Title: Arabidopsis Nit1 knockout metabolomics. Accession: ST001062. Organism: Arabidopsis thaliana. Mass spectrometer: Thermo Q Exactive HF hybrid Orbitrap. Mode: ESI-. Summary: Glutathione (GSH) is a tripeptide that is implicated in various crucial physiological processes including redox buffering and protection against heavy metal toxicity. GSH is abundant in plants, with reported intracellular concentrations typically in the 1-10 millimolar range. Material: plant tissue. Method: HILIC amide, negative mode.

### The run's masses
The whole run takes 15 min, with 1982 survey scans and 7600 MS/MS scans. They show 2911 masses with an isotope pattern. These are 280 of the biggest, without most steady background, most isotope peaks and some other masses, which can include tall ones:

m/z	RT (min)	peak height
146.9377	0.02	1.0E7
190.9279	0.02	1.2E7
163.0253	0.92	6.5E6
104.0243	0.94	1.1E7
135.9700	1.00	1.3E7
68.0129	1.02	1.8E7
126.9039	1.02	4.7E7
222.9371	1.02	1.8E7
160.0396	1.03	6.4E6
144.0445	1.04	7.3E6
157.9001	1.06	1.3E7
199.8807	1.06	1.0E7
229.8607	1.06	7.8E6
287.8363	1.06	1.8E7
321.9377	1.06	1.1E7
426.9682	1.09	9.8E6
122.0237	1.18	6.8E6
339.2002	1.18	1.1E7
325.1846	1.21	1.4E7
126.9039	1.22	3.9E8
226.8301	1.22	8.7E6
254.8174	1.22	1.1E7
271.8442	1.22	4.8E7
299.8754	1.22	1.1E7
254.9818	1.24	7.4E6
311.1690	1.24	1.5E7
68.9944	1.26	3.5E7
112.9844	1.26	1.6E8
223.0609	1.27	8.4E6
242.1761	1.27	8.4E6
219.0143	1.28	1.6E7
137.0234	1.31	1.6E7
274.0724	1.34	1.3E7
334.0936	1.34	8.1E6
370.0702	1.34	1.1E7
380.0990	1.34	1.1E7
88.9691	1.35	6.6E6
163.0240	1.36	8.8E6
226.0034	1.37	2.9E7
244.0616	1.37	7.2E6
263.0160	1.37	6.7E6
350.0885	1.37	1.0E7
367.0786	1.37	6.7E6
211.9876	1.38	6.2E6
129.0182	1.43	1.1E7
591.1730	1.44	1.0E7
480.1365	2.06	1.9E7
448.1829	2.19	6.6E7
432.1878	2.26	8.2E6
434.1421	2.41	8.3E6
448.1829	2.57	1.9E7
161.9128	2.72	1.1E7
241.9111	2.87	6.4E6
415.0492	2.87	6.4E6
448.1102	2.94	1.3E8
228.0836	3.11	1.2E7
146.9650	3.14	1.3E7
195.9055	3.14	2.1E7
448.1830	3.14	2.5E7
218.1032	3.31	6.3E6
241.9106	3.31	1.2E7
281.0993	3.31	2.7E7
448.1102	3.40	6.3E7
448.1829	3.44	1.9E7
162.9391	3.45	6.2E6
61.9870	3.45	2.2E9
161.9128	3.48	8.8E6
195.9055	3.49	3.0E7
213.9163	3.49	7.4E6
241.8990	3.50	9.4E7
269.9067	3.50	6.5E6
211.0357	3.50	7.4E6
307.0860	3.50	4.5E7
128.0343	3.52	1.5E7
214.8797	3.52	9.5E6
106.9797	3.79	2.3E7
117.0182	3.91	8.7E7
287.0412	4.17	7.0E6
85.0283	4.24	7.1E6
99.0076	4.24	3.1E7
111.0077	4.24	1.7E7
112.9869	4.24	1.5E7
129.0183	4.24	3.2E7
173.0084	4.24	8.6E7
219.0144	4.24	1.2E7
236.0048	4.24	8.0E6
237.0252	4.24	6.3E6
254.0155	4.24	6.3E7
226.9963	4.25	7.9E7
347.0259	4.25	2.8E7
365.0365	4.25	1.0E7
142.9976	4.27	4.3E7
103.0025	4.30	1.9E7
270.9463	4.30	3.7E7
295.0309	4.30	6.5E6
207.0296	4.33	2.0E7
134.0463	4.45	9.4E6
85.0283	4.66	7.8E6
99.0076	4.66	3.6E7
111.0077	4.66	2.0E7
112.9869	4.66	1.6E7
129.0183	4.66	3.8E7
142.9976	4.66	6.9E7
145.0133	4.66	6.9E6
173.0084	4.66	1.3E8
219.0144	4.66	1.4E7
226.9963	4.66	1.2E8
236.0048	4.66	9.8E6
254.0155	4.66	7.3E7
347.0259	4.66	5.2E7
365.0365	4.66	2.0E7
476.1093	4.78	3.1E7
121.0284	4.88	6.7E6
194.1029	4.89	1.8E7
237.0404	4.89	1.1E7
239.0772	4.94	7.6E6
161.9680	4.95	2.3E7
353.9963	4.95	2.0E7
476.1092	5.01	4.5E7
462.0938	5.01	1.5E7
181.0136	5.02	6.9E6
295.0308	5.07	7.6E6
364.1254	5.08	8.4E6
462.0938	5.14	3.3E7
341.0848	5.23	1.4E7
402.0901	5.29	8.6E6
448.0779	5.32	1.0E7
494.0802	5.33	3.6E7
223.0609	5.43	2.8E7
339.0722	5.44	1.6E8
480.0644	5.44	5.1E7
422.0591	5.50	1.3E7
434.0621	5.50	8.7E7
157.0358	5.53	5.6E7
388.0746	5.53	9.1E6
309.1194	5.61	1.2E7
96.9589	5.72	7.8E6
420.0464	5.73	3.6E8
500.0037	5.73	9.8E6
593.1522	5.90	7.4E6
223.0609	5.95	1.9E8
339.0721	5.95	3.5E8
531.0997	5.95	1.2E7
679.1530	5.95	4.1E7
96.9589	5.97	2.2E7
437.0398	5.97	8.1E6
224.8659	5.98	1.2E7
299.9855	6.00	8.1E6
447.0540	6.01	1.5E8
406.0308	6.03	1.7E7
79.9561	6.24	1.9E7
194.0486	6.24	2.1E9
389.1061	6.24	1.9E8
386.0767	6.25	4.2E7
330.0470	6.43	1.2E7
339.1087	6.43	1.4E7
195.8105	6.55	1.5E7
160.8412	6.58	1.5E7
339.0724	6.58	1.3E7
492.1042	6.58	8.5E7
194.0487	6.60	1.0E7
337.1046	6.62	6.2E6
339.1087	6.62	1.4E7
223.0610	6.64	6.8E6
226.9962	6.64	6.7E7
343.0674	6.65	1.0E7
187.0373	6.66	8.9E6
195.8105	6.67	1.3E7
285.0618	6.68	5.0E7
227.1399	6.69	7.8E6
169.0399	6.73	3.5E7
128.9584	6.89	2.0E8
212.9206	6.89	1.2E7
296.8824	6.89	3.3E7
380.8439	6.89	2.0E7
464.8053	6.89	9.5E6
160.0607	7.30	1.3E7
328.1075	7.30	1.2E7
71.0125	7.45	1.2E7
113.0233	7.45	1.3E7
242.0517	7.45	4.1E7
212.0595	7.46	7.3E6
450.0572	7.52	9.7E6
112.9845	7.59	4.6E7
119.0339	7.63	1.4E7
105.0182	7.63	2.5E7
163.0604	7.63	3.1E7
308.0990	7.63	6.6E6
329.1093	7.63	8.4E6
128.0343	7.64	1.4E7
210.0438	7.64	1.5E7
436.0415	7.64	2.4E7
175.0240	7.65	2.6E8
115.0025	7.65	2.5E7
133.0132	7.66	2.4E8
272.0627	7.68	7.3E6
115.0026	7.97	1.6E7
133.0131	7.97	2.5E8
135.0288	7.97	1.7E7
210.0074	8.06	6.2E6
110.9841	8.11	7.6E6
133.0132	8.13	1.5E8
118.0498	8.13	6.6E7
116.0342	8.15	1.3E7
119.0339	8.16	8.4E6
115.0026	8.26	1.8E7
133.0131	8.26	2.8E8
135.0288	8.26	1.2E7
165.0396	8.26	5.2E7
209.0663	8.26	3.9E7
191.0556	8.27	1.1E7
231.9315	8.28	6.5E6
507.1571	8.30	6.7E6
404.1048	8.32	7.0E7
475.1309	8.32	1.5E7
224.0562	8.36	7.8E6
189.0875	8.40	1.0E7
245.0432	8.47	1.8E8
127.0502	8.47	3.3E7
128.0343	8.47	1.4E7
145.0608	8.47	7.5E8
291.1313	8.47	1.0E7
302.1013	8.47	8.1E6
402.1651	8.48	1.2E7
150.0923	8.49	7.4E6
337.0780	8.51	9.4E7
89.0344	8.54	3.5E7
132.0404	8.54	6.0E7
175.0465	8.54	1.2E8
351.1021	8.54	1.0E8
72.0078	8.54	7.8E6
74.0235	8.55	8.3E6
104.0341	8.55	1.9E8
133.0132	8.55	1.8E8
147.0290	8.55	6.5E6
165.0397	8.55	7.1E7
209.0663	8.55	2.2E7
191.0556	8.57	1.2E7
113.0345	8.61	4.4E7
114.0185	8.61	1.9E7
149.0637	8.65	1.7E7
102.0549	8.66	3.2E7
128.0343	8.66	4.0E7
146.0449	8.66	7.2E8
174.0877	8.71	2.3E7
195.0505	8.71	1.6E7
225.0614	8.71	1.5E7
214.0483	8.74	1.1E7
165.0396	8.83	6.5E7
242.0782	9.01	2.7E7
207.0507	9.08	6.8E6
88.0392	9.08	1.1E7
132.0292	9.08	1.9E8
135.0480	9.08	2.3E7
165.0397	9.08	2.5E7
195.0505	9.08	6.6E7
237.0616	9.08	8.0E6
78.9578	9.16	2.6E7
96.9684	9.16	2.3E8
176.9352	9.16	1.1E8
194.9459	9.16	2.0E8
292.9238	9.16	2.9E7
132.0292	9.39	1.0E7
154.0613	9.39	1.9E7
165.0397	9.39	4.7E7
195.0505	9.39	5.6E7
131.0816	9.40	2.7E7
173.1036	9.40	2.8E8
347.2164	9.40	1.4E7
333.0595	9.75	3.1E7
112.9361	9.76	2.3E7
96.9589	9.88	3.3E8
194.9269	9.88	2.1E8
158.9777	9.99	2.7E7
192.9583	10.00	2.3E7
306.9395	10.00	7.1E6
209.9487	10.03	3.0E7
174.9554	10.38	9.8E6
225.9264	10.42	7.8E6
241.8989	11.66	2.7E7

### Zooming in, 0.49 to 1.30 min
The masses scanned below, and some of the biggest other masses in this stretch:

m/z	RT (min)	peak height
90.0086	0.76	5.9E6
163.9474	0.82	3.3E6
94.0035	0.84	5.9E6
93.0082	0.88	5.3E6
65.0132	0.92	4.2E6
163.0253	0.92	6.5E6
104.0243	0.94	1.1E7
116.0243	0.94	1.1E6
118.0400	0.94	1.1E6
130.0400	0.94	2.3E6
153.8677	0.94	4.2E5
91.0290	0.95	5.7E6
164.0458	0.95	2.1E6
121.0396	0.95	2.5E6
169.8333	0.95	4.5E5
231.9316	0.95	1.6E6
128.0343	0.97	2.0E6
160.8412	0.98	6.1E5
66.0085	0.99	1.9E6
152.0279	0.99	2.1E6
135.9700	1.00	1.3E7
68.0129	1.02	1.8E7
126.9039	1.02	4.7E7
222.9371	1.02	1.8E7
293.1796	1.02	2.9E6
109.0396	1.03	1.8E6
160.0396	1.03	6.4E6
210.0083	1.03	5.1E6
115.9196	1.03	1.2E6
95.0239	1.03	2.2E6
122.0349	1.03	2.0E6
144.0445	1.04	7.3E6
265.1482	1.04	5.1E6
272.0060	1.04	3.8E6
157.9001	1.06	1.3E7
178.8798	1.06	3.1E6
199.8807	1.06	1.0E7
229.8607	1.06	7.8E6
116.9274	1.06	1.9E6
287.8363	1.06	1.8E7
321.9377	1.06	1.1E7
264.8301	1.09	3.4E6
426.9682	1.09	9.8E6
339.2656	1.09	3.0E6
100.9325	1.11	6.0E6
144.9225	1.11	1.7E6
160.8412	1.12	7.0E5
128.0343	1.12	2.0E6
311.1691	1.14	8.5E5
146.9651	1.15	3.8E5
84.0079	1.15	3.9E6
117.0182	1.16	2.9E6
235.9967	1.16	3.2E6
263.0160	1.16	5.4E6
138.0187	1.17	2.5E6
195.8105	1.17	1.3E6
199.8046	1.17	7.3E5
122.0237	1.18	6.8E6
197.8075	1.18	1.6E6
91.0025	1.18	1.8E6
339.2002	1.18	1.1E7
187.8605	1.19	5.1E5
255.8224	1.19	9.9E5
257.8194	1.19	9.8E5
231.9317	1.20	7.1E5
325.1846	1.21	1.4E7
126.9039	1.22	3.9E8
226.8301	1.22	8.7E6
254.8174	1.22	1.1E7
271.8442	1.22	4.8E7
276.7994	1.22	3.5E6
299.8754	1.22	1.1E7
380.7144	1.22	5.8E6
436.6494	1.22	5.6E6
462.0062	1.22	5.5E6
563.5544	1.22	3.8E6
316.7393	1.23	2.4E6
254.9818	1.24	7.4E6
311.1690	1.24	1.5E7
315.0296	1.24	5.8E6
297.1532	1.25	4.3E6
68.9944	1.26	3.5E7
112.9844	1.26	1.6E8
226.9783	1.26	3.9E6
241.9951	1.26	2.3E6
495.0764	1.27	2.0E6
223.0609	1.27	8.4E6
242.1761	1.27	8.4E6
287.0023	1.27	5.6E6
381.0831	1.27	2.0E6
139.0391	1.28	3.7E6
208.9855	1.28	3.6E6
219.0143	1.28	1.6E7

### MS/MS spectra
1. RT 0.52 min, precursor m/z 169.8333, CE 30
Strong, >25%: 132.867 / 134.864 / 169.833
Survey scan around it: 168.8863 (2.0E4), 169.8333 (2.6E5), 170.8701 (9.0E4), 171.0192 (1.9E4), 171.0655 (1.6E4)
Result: Likely inorganic or metal-containing ion. A better scan would help confirm this. Estimated probability 0.78.

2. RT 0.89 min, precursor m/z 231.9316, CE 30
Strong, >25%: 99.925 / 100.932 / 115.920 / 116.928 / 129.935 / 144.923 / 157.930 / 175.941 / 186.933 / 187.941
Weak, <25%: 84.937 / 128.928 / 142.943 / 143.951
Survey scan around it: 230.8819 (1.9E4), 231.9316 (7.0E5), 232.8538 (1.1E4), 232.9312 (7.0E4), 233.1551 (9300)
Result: Likely inorganic or metal-containing ion. Estimated probability 0.80.

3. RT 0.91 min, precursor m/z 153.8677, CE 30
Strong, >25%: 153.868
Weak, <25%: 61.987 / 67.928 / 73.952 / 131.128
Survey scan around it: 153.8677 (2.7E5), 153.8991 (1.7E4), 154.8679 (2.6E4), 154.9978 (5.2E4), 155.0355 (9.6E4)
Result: Likely inorganic or metal-containing ion. Estimated probability 0.65.

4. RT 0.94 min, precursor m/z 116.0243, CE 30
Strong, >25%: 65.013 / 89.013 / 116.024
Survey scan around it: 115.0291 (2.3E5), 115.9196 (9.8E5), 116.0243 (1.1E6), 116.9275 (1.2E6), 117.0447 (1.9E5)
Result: Ion C6H2N3-, likely [M-H]- of C6H3N3; structure open. A better scan would help confirm this. Estimated probability 0.74.

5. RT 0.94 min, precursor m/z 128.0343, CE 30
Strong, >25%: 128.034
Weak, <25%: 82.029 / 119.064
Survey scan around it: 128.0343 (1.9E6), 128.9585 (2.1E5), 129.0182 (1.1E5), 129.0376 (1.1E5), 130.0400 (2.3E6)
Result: Tentative composition C5H6NO3-. A better scan would help confirm this.

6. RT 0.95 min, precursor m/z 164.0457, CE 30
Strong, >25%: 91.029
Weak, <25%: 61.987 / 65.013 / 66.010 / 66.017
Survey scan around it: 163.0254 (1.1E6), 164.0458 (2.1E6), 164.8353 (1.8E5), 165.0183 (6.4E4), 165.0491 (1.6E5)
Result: Tentative composition C7H6N3O2-. Another ion of the same compound would help confirm this. Estimated probability 0.84.
Peaks: 65.013 C3HN2- (loss of C4H5NO2); 91.029 C5H3N2- (loss of C2H3NO2)

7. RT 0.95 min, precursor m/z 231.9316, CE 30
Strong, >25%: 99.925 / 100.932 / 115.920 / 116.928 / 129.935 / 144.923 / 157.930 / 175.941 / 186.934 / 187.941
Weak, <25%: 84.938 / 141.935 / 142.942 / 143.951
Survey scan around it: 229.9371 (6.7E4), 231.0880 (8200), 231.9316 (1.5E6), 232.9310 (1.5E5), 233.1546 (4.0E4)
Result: Likely inorganic or metal-containing ion. Estimated probability 0.80.

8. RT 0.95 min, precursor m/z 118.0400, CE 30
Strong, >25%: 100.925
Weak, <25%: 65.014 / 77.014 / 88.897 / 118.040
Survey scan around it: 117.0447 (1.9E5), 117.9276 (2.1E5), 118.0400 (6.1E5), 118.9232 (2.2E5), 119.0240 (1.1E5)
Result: The ion is C6H4N3-. A better scan would help confirm this.

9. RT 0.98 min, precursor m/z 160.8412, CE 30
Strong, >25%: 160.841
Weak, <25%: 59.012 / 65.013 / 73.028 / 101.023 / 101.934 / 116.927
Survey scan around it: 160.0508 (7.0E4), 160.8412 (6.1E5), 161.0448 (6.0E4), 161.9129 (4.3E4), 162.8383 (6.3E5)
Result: Likely inorganic or metal-containing ion. A better scan would help confirm this. Estimated probability 0.78.

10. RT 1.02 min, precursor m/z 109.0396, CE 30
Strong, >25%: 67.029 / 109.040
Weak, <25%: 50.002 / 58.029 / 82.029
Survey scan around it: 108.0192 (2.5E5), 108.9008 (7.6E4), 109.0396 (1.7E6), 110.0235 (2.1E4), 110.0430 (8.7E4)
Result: Ion C5H5N2O-, likely [M-H]- of C5H6N2O; structure open. Estimated probability 0.99.
Possible structures for C5H6N2O [M-H]- (probability): N-[(Z)-2-cyanoethenyl]acetamide, CC(=O)NC=CC#N 0.31; N-(1-cyanoethenyl)acetamide, C=C(C#N)NC(C)=O 0.12; 1-Acetylimidazole, CC(=O)n1ccnc1 0.04; none of these 0.53
Peaks: 50.002 C3N- (loss of C2H5NO); 67.029 C3H3N2- (loss of C2H2O); 82.029 C4H4NO- (loss of HCN); 109.040 C5H5N2O- (precursor)

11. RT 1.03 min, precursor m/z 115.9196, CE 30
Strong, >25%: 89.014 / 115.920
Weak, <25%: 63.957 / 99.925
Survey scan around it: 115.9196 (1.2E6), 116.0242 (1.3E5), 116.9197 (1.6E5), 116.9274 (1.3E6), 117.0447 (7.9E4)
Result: Likely inorganic or metal-containing ion. A better scan would help confirm this. Estimated probability 0.78.

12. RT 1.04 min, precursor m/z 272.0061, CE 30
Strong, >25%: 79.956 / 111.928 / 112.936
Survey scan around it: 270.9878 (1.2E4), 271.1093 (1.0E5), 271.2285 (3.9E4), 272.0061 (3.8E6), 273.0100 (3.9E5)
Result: Tentative composition C10H10NO4S2-. Estimated probability 0.59.
Peaks: 112.936 HO3S2-

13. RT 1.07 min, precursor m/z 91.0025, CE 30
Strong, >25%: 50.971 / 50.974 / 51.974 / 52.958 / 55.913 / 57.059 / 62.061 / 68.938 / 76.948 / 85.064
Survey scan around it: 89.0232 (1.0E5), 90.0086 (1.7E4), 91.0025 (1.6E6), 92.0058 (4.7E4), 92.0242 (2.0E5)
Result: Likely inorganic or metal-containing ion. Estimated probability 0.65.

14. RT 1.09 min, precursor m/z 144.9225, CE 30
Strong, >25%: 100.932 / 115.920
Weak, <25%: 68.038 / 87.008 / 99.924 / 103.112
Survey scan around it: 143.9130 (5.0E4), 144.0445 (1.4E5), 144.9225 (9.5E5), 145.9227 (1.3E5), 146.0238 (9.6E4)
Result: Likely inorganic or metal-containing ion. Estimated probability 0.80.

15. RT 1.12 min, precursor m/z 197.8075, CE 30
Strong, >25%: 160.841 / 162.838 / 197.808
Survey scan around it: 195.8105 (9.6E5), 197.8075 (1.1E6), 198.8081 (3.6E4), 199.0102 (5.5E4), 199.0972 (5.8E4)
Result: Likely inorganic or metal-containing ion. A better scan would help confirm this. Estimated probability 0.78.

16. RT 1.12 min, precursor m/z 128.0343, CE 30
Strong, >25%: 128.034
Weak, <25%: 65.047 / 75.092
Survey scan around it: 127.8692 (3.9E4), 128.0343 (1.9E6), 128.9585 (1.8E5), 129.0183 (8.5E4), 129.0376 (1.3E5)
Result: The ion is C5H6NO3-. A better scan would help confirm this.

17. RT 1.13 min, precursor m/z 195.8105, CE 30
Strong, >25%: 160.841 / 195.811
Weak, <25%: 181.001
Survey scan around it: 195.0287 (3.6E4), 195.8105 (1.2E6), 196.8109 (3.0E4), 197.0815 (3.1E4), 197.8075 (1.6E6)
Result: Likely inorganic or metal-containing ion. Estimated probability 0.80.

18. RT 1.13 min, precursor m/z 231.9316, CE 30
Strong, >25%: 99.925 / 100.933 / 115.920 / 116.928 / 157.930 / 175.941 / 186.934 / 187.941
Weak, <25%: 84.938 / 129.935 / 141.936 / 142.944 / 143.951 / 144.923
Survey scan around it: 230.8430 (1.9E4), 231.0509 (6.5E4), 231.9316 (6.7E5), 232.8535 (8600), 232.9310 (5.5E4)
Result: Likely inorganic or metal-containing ion. Estimated probability 0.80.

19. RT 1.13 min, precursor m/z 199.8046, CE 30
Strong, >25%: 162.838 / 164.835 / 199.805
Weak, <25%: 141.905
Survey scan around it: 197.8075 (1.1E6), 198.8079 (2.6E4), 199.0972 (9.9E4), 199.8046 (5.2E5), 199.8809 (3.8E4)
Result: Likely inorganic or metal-containing ion. A better scan would help confirm this. Estimated probability 0.78.

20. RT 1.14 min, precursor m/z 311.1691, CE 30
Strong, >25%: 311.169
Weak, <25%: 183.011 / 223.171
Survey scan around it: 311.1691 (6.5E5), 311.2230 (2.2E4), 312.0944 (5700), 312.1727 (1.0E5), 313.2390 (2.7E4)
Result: Ion C17H27O3S-, likely [M-H]- of C17H28O3S; structure open. A better scan would help confirm this. Estimated probability 0.71.
Possible structures for C17H28O3S [M-H]- (probability): 4-undecan-2-ylbenzenesulfonic acid, CCCCCCCCCC(C)c1ccc(S(=O)(=O)O)cc1 0.19; 4-undecylbenzenesulfonic acid, CCCCCCCCCCCc1ccc(S(=O)(=O)O)cc1 0.08; 4-undecan-3-ylbenzenesulfonic acid, CCCCCCCCC(CC)c1ccc(S(=O)(=O)O)cc1 0.03; none of these 0.70
Peaks: 183.011 C8H7O3S-; 223.171 C14H23O2- (loss of C3H4OS); 311.169 C17H27O3S- (precursor)

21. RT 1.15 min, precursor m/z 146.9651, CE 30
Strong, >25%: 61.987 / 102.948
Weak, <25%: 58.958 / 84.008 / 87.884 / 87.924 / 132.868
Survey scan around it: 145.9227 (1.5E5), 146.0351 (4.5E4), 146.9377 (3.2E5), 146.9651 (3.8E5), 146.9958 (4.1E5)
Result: Likely inorganic or metal-containing ion. A better scan would help confirm this. Estimated probability 0.78. The spectrum may be mixed.

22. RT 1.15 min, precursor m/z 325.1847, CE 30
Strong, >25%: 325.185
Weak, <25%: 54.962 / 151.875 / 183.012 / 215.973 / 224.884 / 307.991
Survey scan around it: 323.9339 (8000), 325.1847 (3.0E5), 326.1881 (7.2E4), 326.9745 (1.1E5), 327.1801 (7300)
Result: The ion is C18H29O3S-. A better scan would help confirm this.

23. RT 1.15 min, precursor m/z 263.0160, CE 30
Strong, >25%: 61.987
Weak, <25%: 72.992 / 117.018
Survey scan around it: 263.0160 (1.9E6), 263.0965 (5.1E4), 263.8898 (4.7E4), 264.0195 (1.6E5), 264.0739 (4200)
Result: Likely inorganic or metal-containing ion. A better scan would help confirm this. Estimated probability 0.78.

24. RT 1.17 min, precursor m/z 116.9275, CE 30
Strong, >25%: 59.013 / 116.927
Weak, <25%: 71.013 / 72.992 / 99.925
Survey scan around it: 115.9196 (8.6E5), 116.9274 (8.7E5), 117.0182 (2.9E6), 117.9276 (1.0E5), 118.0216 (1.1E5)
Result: No confident formula. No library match. The spectrum may be mixed.

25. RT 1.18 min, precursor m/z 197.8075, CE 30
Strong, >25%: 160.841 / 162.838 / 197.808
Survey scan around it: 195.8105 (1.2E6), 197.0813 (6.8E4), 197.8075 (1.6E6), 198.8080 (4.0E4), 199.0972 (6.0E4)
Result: Likely inorganic or metal-containing ion. A better scan would help confirm this. Estimated probability 0.78.

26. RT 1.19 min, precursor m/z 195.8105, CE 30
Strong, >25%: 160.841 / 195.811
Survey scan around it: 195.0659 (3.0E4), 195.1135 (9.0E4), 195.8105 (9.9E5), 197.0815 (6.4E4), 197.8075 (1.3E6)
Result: Likely inorganic or metal-containing ion. Estimated probability 0.80.

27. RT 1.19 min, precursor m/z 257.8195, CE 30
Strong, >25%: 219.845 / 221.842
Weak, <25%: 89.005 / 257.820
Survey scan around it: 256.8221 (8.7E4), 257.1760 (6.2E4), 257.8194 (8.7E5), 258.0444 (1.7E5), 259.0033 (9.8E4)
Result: Likely inorganic or metal-containing ion. A better scan would help confirm this. Estimated probability 0.78.

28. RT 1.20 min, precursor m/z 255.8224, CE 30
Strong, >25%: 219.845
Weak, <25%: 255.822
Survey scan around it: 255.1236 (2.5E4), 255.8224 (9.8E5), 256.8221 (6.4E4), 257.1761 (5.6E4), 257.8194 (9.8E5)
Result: Likely inorganic or metal-containing ion. A better scan would help confirm this. Estimated probability 0.78.

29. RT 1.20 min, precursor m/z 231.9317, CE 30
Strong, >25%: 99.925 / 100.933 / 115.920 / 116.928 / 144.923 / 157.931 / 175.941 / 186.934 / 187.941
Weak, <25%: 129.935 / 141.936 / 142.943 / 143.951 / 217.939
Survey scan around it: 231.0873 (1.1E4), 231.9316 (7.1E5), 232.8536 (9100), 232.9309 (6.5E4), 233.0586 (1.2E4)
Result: Likely inorganic or metal-containing ion. Estimated probability 0.80.

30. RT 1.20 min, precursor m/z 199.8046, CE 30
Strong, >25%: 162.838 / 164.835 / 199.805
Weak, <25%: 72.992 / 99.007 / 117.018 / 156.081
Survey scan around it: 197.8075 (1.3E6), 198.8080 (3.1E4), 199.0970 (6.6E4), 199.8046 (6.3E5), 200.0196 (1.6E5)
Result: Likely inorganic or metal-containing ion. Estimated probability 0.80.

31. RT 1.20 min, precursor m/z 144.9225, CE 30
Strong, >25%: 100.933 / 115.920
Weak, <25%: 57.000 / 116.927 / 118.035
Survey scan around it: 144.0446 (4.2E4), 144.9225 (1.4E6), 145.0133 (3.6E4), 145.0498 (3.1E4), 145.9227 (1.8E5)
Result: Likely inorganic or metal-containing ion. Estimated probability 0.80.

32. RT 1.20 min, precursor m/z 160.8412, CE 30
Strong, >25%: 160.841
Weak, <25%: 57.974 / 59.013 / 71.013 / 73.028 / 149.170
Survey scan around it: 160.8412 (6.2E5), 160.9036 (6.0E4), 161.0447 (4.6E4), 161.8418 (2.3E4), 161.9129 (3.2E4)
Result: Likely inorganic or metal-containing ion. A better scan would help confirm this. Estimated probability 0.78.

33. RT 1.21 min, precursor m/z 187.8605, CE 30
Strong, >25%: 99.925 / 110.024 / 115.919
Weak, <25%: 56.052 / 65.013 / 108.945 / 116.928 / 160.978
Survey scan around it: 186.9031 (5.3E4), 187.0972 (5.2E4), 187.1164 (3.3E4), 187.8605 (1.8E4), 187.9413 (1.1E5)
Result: Likely inorganic or metal-containing ion. Estimated probability 0.80. The spectrum may be mixed.

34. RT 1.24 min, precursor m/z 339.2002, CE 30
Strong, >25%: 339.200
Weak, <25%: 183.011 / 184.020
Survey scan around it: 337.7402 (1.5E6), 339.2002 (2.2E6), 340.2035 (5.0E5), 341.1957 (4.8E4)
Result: Ion C19H31O3S-, likely [M-H]- of C19H32O3S; structure open. Estimated probability 0.87.
Peaks: 183.011 C8H7O3S-; 339.200 C19H31O3S- (precursor)

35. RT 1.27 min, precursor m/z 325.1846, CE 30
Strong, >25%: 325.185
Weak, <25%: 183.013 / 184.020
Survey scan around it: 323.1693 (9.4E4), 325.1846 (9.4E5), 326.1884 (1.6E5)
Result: [M-H]- of C18H30O3S; a weak lead is 4-dodecan-2-ylbenzenesulfonic acid, CCCCCCCCCCC(C)c1ccc(S(=O)(=O)O)cc1 or something close to it. Estimated probability 0.52. Likely class: Benzene and substituted derivatives.
Possible structures for C18H30O3S [M-H]- (probability): 4-dodecan-2-ylbenzenesulfonic acid, CCCCCCCCCCC(C)c1ccc(S(=O)(=O)O)cc1 0.38; 4-dodecan-3-ylbenzenesulfonic acid, CCCCCCCCCC(CC)c1ccc(S(=O)(=O)O)cc1 0.10; none of these 0.52

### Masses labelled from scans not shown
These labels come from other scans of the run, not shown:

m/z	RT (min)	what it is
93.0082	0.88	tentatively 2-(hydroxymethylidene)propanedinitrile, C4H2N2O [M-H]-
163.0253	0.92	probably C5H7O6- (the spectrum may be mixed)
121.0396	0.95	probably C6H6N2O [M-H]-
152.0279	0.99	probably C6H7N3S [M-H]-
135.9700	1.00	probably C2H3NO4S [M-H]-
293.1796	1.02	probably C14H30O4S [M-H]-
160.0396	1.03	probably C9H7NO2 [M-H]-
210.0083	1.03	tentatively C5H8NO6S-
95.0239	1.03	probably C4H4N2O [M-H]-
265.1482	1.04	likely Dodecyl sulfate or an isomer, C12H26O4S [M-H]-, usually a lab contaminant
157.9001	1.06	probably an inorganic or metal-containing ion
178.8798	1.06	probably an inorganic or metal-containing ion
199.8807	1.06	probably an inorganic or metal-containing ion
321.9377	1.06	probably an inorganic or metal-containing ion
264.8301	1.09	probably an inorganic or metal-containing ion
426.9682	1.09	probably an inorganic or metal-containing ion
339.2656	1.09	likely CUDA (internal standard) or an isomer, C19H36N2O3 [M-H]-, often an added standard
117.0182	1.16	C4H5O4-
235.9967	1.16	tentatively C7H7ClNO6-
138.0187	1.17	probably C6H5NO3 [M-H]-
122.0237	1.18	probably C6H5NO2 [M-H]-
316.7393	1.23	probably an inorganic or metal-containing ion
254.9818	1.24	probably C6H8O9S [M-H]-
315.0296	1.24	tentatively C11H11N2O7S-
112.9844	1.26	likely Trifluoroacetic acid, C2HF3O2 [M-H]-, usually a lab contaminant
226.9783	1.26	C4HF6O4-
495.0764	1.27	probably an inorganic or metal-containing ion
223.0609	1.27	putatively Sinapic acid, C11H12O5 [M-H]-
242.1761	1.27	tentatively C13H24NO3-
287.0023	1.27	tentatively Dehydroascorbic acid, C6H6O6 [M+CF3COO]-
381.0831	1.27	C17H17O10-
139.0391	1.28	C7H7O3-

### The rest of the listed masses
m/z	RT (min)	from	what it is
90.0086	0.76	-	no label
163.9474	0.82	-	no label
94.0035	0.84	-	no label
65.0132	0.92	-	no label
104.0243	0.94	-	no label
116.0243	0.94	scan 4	probably C6H3N3 [M-H]-
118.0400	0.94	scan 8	probably C6H4N3-
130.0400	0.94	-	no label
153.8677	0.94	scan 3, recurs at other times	probably an inorganic or metal-containing ion (perhaps background, or a peak's tail)
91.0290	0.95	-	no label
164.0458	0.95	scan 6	tentatively C7H6N3O2-
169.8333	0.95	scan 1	probably an inorganic or metal-containing ion
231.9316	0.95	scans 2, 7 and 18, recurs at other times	probably an inorganic or metal-containing ion (perhaps background, or a peak's tail)
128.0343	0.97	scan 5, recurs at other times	tentatively C5H6NO3- (perhaps background, or a peak's tail)
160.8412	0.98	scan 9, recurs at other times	probably an inorganic or metal-containing ion (perhaps background, or a peak's tail)
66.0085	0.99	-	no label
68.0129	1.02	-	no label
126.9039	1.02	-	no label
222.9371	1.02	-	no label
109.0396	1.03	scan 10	probably C5H6N2O [M-H]-
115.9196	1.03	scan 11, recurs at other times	probably an inorganic or metal-containing ion (perhaps background, or a peak's tail)
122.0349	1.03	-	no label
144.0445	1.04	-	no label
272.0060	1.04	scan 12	tentatively C10H10NO4S2-
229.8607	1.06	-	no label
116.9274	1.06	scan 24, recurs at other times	no label (perhaps background, or a peak's tail)
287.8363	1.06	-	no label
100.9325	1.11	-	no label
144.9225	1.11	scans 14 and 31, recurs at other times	probably an inorganic or metal-containing ion (perhaps background, or a peak's tail)
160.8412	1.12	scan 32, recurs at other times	probably an inorganic or metal-containing ion (perhaps background, or a peak's tail)
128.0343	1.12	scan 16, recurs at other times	probably C5H6NO3- (perhaps background, or a peak's tail)
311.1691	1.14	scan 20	probably C17H28O3S [M-H]-
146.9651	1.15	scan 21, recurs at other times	probably an inorganic or metal-containing ion (perhaps background, or a peak's tail)
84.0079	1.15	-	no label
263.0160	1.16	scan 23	probably an inorganic or metal-containing ion
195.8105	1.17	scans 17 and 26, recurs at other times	probably an inorganic or metal-containing ion (perhaps background, or a peak's tail)
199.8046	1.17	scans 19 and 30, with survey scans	probably an isotope peak of 197.8075
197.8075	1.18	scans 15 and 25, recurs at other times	probably an inorganic or metal-containing ion (perhaps background, or a peak's tail)
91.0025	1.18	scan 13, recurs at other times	probably an inorganic or metal-containing ion (perhaps background, or a peak's tail)
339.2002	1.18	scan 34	probably C19H32O3S [M-H]-
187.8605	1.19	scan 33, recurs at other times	probably an inorganic or metal-containing ion (perhaps background, or a peak's tail)
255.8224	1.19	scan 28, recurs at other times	probably an inorganic or metal-containing ion (perhaps background, or a peak's tail)
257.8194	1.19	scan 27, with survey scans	probably an isotope peak of 255.8224
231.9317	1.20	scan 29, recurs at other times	probably an inorganic or metal-containing ion (perhaps background, or a peak's tail)
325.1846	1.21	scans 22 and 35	tentatively 4-dodecan-2-ylbenzenesulfonic acid or an isomer, C18H30O3S [M-H]-, usually a lab contaminant
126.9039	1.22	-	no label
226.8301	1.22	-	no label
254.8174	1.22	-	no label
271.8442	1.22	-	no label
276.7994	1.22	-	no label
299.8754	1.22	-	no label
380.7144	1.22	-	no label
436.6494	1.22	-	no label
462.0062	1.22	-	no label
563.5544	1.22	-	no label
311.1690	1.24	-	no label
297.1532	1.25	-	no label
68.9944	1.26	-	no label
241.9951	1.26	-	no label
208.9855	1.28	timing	probably [M+Cl]- of the molecule that gives 287.0023 (tentatively Dehydroascorbic acid)
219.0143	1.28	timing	probably [M+HCOO]- of the molecule that gives 287.0023 (tentatively Dehydroascorbic acid)

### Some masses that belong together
- At 1.27 min, 3 masses probably come from one molecule, tentatively Dehydroascorbic acid (C6H6O6): 287.0023 [M+CF3COO]-, 219.0143 [M+HCOO]- and 208.9855 [M+Cl]-.